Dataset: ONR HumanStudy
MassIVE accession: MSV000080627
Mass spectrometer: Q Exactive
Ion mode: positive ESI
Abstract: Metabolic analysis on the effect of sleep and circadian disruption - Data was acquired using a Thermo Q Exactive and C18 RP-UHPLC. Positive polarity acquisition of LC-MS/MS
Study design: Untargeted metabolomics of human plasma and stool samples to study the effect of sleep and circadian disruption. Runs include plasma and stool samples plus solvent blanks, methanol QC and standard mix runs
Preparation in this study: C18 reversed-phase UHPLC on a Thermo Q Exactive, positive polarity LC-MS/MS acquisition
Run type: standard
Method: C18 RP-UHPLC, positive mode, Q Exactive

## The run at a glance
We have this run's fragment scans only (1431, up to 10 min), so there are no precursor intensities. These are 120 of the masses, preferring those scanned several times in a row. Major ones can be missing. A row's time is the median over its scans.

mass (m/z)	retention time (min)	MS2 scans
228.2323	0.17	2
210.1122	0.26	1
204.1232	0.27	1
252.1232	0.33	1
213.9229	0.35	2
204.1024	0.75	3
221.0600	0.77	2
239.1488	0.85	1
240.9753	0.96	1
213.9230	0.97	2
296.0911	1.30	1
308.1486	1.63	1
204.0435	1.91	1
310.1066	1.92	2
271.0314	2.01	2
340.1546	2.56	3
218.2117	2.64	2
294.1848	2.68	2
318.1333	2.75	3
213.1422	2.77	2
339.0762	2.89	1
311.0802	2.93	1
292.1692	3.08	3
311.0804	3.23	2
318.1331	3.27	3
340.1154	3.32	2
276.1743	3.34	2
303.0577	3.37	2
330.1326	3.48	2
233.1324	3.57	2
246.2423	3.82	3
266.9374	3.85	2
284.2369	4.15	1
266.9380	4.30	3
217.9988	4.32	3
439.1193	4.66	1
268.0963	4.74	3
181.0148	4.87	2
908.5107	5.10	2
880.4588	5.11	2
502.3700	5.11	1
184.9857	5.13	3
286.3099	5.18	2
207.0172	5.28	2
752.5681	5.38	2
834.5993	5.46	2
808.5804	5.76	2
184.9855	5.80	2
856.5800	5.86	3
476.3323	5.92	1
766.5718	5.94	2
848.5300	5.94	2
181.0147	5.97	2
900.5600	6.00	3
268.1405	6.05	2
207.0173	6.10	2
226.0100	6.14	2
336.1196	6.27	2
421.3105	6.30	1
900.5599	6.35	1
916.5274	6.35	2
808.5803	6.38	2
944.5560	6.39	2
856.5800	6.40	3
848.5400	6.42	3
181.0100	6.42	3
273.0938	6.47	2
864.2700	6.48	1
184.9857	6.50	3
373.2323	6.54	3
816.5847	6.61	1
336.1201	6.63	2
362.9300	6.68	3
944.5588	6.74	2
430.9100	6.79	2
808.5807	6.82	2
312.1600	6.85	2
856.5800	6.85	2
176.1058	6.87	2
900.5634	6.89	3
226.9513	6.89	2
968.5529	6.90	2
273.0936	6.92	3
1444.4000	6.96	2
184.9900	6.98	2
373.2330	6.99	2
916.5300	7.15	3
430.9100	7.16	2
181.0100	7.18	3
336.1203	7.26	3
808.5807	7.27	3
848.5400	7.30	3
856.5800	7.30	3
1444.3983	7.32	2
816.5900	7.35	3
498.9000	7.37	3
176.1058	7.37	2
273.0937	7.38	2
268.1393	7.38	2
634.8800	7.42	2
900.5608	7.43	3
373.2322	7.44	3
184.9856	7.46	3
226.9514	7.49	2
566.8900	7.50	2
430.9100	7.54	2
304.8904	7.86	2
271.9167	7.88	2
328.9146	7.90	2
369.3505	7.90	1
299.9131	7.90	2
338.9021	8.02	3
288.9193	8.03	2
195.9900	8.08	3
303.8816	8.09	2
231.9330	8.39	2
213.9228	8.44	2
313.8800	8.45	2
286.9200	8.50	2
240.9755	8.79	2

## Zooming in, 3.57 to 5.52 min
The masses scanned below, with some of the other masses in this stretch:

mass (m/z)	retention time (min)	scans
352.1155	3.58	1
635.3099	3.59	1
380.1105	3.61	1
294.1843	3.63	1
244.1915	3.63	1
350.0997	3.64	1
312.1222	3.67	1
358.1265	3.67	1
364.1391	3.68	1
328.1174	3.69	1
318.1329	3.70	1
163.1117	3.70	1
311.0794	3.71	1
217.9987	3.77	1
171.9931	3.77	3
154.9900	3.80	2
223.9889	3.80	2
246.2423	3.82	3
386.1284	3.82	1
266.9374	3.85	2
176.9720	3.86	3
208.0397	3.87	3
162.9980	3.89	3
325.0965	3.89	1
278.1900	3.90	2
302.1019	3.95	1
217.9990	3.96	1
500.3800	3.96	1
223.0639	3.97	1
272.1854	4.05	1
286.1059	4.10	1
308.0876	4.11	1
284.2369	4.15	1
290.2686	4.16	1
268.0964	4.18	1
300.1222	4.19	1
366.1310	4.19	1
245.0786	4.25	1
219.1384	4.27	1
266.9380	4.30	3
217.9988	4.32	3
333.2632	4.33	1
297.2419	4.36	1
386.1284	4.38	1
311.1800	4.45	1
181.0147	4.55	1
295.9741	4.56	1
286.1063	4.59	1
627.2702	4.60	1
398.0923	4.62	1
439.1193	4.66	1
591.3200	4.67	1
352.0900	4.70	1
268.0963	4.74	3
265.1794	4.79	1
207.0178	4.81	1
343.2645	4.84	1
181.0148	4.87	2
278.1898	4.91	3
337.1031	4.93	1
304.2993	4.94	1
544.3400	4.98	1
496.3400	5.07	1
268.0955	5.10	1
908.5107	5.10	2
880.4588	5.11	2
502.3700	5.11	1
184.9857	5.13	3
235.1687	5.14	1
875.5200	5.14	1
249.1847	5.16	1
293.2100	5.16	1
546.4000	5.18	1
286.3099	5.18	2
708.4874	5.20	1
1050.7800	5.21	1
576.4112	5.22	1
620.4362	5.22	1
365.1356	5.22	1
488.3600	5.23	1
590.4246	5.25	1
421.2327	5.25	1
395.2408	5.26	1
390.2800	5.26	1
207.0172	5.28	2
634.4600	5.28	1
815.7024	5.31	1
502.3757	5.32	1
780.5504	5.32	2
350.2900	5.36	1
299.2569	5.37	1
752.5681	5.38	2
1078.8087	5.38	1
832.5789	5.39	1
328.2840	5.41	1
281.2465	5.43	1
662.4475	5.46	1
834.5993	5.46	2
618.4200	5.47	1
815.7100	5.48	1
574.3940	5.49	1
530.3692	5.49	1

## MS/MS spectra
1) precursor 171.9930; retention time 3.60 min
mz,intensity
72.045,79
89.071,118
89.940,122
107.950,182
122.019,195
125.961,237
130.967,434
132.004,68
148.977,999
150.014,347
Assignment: Likely inorganic or metal-containing ion. Estimated probability 0.80.

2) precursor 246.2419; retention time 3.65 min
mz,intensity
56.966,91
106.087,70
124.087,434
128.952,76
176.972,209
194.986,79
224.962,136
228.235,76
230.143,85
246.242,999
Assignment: Ion formula probably C14H32NO2+. A better scan would help confirm this.

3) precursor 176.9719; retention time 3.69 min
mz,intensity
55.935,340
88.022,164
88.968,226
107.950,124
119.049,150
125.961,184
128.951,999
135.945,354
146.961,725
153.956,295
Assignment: Likely inorganic or metal-containing ion. Estimated probability 0.80.

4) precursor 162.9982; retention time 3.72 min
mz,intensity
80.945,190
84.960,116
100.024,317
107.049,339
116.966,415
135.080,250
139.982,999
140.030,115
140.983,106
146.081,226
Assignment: Likely inorganic or metal-containing ion. A better scan would help confirm this. Estimated probability 0.78.

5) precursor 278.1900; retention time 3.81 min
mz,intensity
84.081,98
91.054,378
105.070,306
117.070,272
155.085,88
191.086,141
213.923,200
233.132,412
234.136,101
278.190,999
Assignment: Composition C20H24N+; not identified further. Estimated probability 1.00.
Peaks:
- m/z 84.081 C5H10N+
- m/z 91.054 C7H7+
- m/z 105.070 C8H9+
- m/z 117.070 C9H9+
- m/z 155.085 C12H11+
- m/z 191.086 C15H11+ (loss of C5H13N)
- m/z 233.132 C18H17+ (loss of C2H7N)
- m/z 278.190 precursor

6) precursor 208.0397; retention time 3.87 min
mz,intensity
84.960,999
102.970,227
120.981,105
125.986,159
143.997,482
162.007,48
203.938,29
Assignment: Likely calcium adduct ion: CaC7H10N3O2+. Estimated probability 0.80.

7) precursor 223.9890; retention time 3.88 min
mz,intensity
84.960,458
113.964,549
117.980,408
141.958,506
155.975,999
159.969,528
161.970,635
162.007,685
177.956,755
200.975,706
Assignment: Likely inorganic or metal-containing ion. A better scan would help confirm this. Estimated probability 0.69.

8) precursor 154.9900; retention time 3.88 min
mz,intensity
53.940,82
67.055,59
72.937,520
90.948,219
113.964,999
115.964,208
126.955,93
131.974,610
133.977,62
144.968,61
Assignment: Likely inorganic or metal-containing ion. Estimated probability 0.80.

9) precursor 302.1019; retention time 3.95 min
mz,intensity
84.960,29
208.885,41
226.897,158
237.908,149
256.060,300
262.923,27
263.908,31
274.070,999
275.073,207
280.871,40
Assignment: Likely formula C16H15NO5 ([M+H]+, ion C16H16NO5+). Estimated probability 0.93.
Candidates for C16H15NO5 [M+H]+, with the chance of each:
- CCOC(=O)c1cn2c3c(cc(OC)cc3c1=O)C(=O)CC2: 13%
- CCOC(=O)c1cn2c(cc1=O)-c1cc(O)c(O)cc1CC2: 12%
- not listed: 75%
Peaks:
- m/z 256.060 C14H10NO4+ (loss of C2H6O)
- m/z 274.070 C14H12NO5+ (loss of C2H4)

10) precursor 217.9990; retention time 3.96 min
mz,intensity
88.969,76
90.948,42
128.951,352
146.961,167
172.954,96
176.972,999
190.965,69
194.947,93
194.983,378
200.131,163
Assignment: Likely inorganic or metal-containing ion. Estimated probability 0.80.

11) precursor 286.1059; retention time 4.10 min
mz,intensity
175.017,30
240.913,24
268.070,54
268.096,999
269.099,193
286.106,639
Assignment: Likely Coumarin 343, O=C(O)c1cc2cc3c4c(c2oc1=O)CCCN4CCC3 (C16H15NO4, [M+H]+). Estimated probability 0.76. Likely class: Coumarins and derivatives.
Candidates for C16H15NO4 [M+H]+, with the chance of each:
- Coumarin 343, O=C(O)c1cc2cc3c4c(c2oc1=O)CCCN4CCC3: 76%
- not listed: 24%
Peaks:
- m/z 268.096 C16H14NO3+ (loss of H2O)
- m/z 286.106 precursor

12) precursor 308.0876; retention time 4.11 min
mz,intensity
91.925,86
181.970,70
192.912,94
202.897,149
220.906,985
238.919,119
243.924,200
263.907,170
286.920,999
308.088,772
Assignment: Comes out with scan 11, and the two masses fit one molecule, C16H15NO4, as [M+H]+ there and [M+Na]+ here. So this ion is probably C16H15NNaO4+.

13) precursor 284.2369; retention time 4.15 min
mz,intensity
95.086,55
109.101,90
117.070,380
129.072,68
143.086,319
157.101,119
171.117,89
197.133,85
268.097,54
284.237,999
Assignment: Composition C20H30N+; not identified further. Estimated probability 1.00.
Peaks:
- m/z 95.086 C7H11+
- m/z 109.101 C8H13+
- m/z 117.070 C9H9+
- m/z 143.086 C11H11+
- m/z 157.101 C12H13+
- m/z 171.117 C13H15+
- m/z 197.133 C15H17+ (loss of C5H13N)
- m/z 284.237 precursor

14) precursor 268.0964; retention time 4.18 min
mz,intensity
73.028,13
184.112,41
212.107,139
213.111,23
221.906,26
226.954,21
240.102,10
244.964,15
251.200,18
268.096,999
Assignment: Composition C16H14NO3+; not identified further. Estimated probability 0.99. Likely class: Coumarins and derivatives.
Peaks:
- m/z 73.028 C3H5O2+
- m/z 184.112 C13H14N+ (loss of C3O3)
- m/z 212.107 C14H14NO+ (loss of C2O2)
- m/z 240.102 C15H14NO2+ (loss of CO)
- m/z 268.096 precursor

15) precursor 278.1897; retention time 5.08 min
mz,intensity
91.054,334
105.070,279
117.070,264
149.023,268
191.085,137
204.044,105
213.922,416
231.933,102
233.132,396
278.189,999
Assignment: Composition C20H24N+; not identified further. Estimated probability 1.00. Likely class: Dibenzocycloheptenes.
Peaks:
- m/z 91.054 C7H7+
- m/z 105.070 C8H9+
- m/z 117.070 C9H9+
- m/z 191.085 C15H11+ (loss of C5H13N)
- m/z 233.132 C18H17+ (loss of C2H7N)
- m/z 278.189 precursor

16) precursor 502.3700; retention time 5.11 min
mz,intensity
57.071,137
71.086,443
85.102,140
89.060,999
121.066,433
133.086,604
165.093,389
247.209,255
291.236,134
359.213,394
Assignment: Likely formula C27H48O7 ([M+NH4]+, ion C27H52NO7+). A better scan would help confirm this. Estimated probability 0.92.
Candidates for C27H48O7 [M+NH4]+, with the chance of each:
- CCCCCCC(C)(C)c1ccc(OCCOCCOCCOCCOCCOCCO)cc1: 25%
- CCCCCCCCCc1ccc(OCCOCCOCCOCCOCCOCCO)cc1: 18%
- not listed: 57%
Peaks:
- m/z 57.071 C4H9+
- m/z 71.086 C5H11+
- m/z 85.102 C6H13+

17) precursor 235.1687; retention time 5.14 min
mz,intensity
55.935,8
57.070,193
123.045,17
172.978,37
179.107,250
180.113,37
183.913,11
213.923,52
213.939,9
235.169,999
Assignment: Likely formula C15H22O2 ([M+H]+, ion C15H23O2+). A better scan would help confirm this. Estimated probability 0.80.
Candidates for C15H22O2 [M+H]+, with the chance of each:
- 3,5-Ditert-butyl-4-hydroxybenzaldehyde, CC(C)(C)c1cc(C=O)cc(C(C)(C)C)c1O: 20%
- Petasol, C=C(C)C1CC2(C)C(=CC1=O)CCC(O)C2C: 15%
- 3,5-Di-tert-butylsalicylaldehyde, CC(C)(C)c1cc(C=O)c(O)c(C(C)(C)C)c1: 6%
- not listed: 59%
Peaks:
- m/z 57.070 C4H9+
- m/z 179.107 C11H15O2+ (loss of C4H8)
- m/z 235.169 precursor

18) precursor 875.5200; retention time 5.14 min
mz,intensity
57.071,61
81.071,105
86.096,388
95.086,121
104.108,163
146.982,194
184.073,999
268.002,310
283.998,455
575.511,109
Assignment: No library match. No confident formula.

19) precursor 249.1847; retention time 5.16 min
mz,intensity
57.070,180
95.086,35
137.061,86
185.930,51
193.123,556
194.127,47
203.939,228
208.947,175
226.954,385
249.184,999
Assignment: Likely 3',5'-Bis(tert-butyl)-4'-hydroxyacetophenone, CC(=O)c1cc(C(C)(C)C)c(O)c(C(C)(C)C)c1 (C16H24O2, [M+H]+).

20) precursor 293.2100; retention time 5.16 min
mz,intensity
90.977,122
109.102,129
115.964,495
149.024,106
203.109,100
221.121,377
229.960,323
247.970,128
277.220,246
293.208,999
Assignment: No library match. No confident formula.

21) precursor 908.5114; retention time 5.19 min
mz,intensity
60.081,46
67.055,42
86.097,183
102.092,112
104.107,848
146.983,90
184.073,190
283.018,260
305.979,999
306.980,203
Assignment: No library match. No confident formula.

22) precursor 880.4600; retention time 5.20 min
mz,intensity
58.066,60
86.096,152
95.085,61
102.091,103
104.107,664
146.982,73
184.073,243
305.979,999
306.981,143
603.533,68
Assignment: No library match. No confident formula.

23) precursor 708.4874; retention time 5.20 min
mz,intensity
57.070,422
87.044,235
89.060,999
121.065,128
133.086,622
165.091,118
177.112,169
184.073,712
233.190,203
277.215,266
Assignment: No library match. No confident formula.

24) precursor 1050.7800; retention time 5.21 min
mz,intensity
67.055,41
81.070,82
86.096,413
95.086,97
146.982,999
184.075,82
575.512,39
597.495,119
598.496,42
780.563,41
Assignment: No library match. No confident formula.

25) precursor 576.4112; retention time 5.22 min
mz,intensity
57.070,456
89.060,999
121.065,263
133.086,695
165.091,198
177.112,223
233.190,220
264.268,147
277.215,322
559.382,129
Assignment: Tentatively Anapoe-X-114, CC(C)(C)CC(C)(C)c1ccc(OCCOCCOCCOCCOCCOCCOCCOCCO)cc1 (C30H54O9, [M+NH4]+). Estimated probability 0.53.
Candidates for C30H54O9 [M+NH4]+, with the chance of each:
- Anapoe-X-114, CC(C)(C)CC(C)(C)c1ccc(OCCOCCOCCOCCOCCOCCOCCOCCO)cc1: 53%
- CCCCCCCCc1ccc(OCCOCCOCCOCCOCCOCCOCCOCCO)cc1: 11%
- not listed: 36%
Peaks:
- m/z 57.070 C4H9+
- m/z 89.060 C4H9O2+
- m/z 121.065 C8H9O+
- m/z 133.086 C6H13O3+
- m/z 165.091 C10H13O2+
- m/z 177.112 C8H17O4+
- m/z 233.190 C16H25O+
- m/z 264.268 C18H34N+
- m/z 277.215 C18H29O2+
- m/z 559.382 C30H55O9+ (loss of NH3)

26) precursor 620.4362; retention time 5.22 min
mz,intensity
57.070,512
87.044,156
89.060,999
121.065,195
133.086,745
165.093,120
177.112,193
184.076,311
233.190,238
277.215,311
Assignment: Precursor ion composition C32H62NO10+; no structure assigned.
Peaks:
- m/z 57.070 C4H9+
- m/z 87.044 C4H7O2+
- m/z 89.060 C4H9O2+
- m/z 121.065 C8H9O+
- m/z 133.086 C6H13O3+
- m/z 177.112 C8H17O4+
- m/z 184.076 C12H10NO+
- m/z 233.190 C16H25O+
- m/z 277.215 C18H29O2+

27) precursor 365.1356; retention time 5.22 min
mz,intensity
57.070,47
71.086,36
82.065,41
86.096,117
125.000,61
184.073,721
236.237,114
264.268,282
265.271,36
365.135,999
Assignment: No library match. No confident formula.

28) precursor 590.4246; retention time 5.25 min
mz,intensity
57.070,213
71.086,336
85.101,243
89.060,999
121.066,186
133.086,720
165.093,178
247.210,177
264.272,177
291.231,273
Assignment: [M+NH4]+ of C31H56O9; a weak lead is CCCCCCCCCc1ccc(OCCOCCOCCOCCOCCOCCOCCOCCO)cc1 or something close to it. Estimated probability 0.53. Likely class: Phenol ethers.
Candidates for C31H56O9 [M+NH4]+, with the chance of each:
- CCCCCCCCCc1ccc(OCCOCCOCCOCCOCCOCCOCCOCCO)cc1: 42%
- CCCCCCC(C)(C)c1ccc(OCCOCCOCCOCCOCCOCCOCCOCCO)cc1: 7%
- CCC(C)CCC(CC)c1ccc(OCCOCCOCCOCCOCCOCCOCCOCCO)cc1: 3%
- not listed: 48%
Peaks:
- m/z 57.070 C4H9+
- m/z 71.086 C5H11+
- m/z 85.101 C6H13+
- m/z 291.231 C19H31O2+

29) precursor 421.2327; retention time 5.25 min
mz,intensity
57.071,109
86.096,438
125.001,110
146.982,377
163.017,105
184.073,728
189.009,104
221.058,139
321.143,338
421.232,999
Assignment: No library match. No confident formula.

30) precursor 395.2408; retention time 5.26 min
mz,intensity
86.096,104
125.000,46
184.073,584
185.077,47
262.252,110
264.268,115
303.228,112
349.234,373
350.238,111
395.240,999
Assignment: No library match. No confident formula. Precursor loses CH2O2 to 349.234.

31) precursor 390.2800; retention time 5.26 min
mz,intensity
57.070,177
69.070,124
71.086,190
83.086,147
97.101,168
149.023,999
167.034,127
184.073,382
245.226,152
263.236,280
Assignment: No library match. No confident formula.

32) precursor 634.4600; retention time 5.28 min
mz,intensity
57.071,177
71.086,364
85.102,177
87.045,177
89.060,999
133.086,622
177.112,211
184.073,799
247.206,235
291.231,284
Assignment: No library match. No confident formula.

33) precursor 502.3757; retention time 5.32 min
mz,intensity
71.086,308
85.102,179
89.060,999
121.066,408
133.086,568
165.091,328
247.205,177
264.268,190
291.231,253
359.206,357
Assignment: Likely formula C27H48O7 ([M+NH4]+, ion C27H52NO7+). Estimated probability 0.95. Likely class: Benzene and substituted derivatives.
Candidates for C27H48O7 [M+NH4]+, with the chance of each:
- CCCCCCC(C)(C)c1ccc(OCCOCCOCCOCCOCCOCCO)cc1: 21%
- CCCCCCCCCc1ccc(OCCOCCOCCOCCOCCOCCO)cc1: 14%
- not listed: 65%
Peaks:
- m/z 71.086 C5H11+
- m/z 85.102 C6H13+
- m/z 165.091 C10H13O2+
- m/z 247.205 C17H27O+
- m/z 264.268 C18H34N+
- m/z 359.206 C18H31O7+

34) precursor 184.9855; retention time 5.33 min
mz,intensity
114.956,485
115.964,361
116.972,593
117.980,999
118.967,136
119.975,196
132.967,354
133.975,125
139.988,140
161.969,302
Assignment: Likely inorganic or metal-containing ion. Estimated probability 0.80.

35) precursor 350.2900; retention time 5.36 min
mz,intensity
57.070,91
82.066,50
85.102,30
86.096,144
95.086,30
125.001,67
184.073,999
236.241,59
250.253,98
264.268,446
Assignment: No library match. No confident formula.

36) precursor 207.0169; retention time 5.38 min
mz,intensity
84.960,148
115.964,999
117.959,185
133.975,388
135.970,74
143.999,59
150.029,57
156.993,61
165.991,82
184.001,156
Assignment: Likely inorganic or metal-containing ion. Estimated probability 0.80.

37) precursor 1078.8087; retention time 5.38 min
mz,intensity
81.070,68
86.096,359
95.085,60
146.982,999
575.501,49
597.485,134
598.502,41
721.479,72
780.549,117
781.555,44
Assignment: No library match. No confident formula.

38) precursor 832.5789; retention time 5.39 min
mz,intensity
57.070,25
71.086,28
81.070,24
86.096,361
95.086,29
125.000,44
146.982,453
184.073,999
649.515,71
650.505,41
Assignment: Ion formula probably C46H84NNaO8P+. Estimated probability 0.81.
Peaks:
- m/z 86.096 C5H12N+
- m/z 146.982 C2H5NaO4P+

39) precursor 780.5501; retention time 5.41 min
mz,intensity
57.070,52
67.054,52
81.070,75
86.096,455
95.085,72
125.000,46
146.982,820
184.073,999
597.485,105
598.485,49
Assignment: Tentatively the lipid PC 36:5 (C44H78NO8P, [M+H]+). Estimated probability 0.68.
Peaks:
- m/z 57.070 C4H9+
- m/z 67.054 C5H7+
- m/z 81.070 C6H9+
- m/z 86.096 C5H12N+
- m/z 95.085 C7H11+
- m/z 125.000 C2H6O4P+
- m/z 184.073 C5H15NO4P+

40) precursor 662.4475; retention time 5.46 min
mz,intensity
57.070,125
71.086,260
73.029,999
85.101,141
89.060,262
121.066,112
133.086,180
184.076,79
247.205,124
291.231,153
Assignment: Likely formula C34H60O11 ([M+NH4]+, ion C34H64NO11+). Estimated probability 0.79.
Candidates for C34H60O11 [M+NH4]+, with the chance of each:
- CCCCCCCCCc1ccc(OCCOCCOCCOCCOCCOCCOCCOCCOCCOC=O)cc1 (in silico): 18%
- CCCCCCCCCc1ccc(OCCOCCOCCOCCOCCOCCOCCOCCOCCC(=O)O)cc1: 4%
- not listed: 78%
Peaks:
- m/z 57.070 C4H9+
- m/z 71.086 C5H11+
- m/z 73.029 C3H5O2+
- m/z 85.101 C6H13+
- m/z 89.060 C4H9O2+
- m/z 133.086 C6H13O3+
- m/z 184.076 C12H10NO+
- m/z 247.205 C17H27O+
- m/z 291.231 C19H31O2+

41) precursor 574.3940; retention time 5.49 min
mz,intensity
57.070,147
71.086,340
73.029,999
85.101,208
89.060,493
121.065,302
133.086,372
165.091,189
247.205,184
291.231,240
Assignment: [M+NH4]+ of C30H52O9; a weak lead is CCCCCCCCCc1ccc(OCCOCCOCCOCCOCCOCCOCCC(=O)O)cc1 or something close to it. Estimated probability 0.52.
Candidates for C30H52O9 [M+NH4]+, with the chance of each:
- CCCCCCCCCc1ccc(OCCOCCOCCOCCOCCOCCOCCC(=O)O)cc1: 21%
- CCCCCCCCCc1ccc(OCCOCCOCCOCCOCCOCCOCCOC=O)cc1 (in silico): 5%
- not listed: 74%
Peaks:
- m/z 57.070 C4H9+
- m/z 71.086 C5H11+
- m/z 73.029 C3H5O2+
- m/z 85.101 C6H13+
- m/z 89.060 C4H9O2+
- m/z 121.065 C8H9O+
- m/z 133.086 C6H13O3+
- m/z 165.091 C10H13O2+
- m/z 247.205 C17H27O+
- m/z 291.231 C19H31O2+

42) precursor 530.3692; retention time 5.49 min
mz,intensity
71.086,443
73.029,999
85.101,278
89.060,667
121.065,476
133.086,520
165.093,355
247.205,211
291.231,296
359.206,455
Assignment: [M+NH4]+ of C28H48O8; a weak lead is CCCCCCCCc1ccc(OCCOCCOCCOCCOCCOCCOCC=O)cc1 or something close to it. Estimated probability 0.51.
Peaks:
- m/z 71.086 C5H11+
- m/z 73.029 C3H5O2+
- m/z 85.101 C6H13+
- m/z 121.065 C8H9O+
- m/z 247.205 C17H27O+
- m/z 291.231 C19H31O2+
- m/z 359.206 C18H31O7+

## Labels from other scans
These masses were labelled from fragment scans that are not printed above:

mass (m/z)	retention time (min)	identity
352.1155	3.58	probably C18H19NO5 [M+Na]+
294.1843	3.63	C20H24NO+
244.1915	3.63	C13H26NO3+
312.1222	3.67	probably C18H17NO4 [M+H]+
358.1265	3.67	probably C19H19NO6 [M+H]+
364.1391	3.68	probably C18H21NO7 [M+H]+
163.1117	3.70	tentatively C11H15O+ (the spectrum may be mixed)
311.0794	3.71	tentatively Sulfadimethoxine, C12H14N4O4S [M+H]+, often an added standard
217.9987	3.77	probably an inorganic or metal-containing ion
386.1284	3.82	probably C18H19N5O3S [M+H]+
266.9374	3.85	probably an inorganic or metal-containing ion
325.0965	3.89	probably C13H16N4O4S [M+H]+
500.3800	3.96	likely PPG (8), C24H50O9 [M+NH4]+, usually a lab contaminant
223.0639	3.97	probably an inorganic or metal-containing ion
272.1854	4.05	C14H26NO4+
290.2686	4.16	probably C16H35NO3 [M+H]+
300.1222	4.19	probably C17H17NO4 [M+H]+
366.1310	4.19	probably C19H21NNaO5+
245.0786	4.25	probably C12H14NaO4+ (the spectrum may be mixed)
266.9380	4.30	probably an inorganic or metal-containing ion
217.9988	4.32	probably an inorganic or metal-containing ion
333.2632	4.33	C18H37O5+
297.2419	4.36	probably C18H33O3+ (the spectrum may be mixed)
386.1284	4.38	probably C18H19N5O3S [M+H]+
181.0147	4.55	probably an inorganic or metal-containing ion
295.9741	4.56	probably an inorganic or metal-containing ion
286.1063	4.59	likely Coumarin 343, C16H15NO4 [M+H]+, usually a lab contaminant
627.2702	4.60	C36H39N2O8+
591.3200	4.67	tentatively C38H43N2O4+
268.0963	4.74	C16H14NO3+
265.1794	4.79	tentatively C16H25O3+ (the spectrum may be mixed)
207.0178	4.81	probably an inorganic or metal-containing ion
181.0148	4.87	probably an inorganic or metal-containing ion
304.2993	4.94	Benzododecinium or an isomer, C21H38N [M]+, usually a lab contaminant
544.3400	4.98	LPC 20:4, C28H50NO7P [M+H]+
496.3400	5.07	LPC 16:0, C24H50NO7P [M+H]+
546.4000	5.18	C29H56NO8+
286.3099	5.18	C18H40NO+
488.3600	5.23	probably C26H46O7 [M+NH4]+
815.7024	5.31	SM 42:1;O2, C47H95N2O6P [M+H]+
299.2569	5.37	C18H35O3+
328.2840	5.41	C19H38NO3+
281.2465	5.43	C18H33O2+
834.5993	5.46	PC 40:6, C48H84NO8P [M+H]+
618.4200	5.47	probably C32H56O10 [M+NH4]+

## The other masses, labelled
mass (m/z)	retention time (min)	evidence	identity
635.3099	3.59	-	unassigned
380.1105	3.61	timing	probably [M+Na]+ of the molecule that gives 358.1265 (C19H19NO6)
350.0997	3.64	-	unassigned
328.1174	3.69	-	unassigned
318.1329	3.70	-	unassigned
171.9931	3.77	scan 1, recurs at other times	probably an inorganic or metal-containing ion (perhaps background, or a peak's tail)
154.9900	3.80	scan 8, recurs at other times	probably an inorganic or metal-containing ion (perhaps background, or a peak's tail)
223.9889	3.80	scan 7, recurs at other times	probably an inorganic or metal-containing ion (perhaps background, or a peak's tail)
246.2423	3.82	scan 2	tentatively C14H32NO2+
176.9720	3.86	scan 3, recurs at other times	probably an inorganic or metal-containing ion (perhaps background, or a peak's tail)
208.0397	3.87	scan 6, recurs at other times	probably a calcium adduct ion (perhaps background, or a peak's tail)
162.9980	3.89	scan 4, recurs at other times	probably an inorganic or metal-containing ion (perhaps background, or a peak's tail)
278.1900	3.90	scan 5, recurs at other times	C20H24N+ (perhaps background, or a peak's tail)
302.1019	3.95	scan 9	probably C16H15NO5 [M+H]+
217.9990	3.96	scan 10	probably an inorganic or metal-containing ion
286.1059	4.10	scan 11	likely Coumarin 343, C16H15NO4 [M+H]+, usually a lab contaminant
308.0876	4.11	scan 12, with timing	probably [M+Na]+ of the molecule that gives 286.1059 (likely Coumarin 343), usually a lab contaminant
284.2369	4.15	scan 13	C20H30N+
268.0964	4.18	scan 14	C16H14NO3+
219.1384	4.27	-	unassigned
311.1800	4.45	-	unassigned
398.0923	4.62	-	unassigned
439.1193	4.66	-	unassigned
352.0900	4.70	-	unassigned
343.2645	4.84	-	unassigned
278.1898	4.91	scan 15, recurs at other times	C20H24N+ (perhaps background, or a peak's tail)
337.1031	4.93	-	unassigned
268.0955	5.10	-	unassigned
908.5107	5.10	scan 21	unassigned
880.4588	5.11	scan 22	unassigned
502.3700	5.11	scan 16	probably C27H48O7 [M+NH4]+
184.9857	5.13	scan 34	probably an inorganic or metal-containing ion
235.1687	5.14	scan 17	probably C15H22O2 [M+H]+
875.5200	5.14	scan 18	unassigned
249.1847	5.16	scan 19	likely 3',5'-Bis(tert-butyl)-4'-hydroxyacetophenone, C16H24O2 [M+H]+, usually a lab contaminant
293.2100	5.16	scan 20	unassigned
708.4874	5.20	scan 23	unassigned
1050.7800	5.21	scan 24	unassigned
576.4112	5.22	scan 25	tentatively Anapoe-X-114, C30H54O9 [M+NH4]+, usually a lab contaminant
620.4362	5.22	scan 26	C32H62NO10+
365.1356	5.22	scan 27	unassigned
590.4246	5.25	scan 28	tentatively CCCCCCCCCc1ccc(OCCOCCOCCOCCOCCOCCOCCOCCO)cc1 or an isomer, C31H56O9 [M+NH4]+, usually a lab contaminant
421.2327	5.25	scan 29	unassigned
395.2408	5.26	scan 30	unassigned
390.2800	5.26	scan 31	unassigned
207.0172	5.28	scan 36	probably an inorganic or metal-containing ion
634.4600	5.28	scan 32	unassigned
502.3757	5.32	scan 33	probably C27H48O7 [M+NH4]+
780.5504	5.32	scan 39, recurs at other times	tentatively PC 36:5, C44H78NO8P [M+H]+ (perhaps background, or a peak's tail)
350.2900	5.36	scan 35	unassigned
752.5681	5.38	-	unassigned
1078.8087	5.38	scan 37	unassigned
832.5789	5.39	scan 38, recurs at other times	tentatively C46H84NNaO8P+ (perhaps background, or a peak's tail)
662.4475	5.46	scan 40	probably C34H60O11 [M+NH4]+
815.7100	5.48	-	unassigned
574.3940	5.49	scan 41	tentatively CCCCCCCCCc1ccc(OCCOCCOCCOCCOCCOCCOCCC(=O)O)cc1 or an isomer, C30H52O9 [M+NH4]+, usually a lab contaminant
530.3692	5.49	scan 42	tentatively CCCCCCCCc1ccc(OCCOCCOCCOCCOCCOCCOCC=O)cc1 or an isomer, C28H48O8 [M+NH4]+, usually a lab contaminant

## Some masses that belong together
- At 3.67 min, 2 masses probably come from one molecule, C19H19NO6: 358.1265 [M+H]+ and 380.1105 [M+Na]+.
- At 4.10 min, 2 masses probably come from one molecule, likely Coumarin 343 (C16H15NO4), usually a lab contaminant: 286.1059 [M+H]+ and 308.0876 [M+Na]+.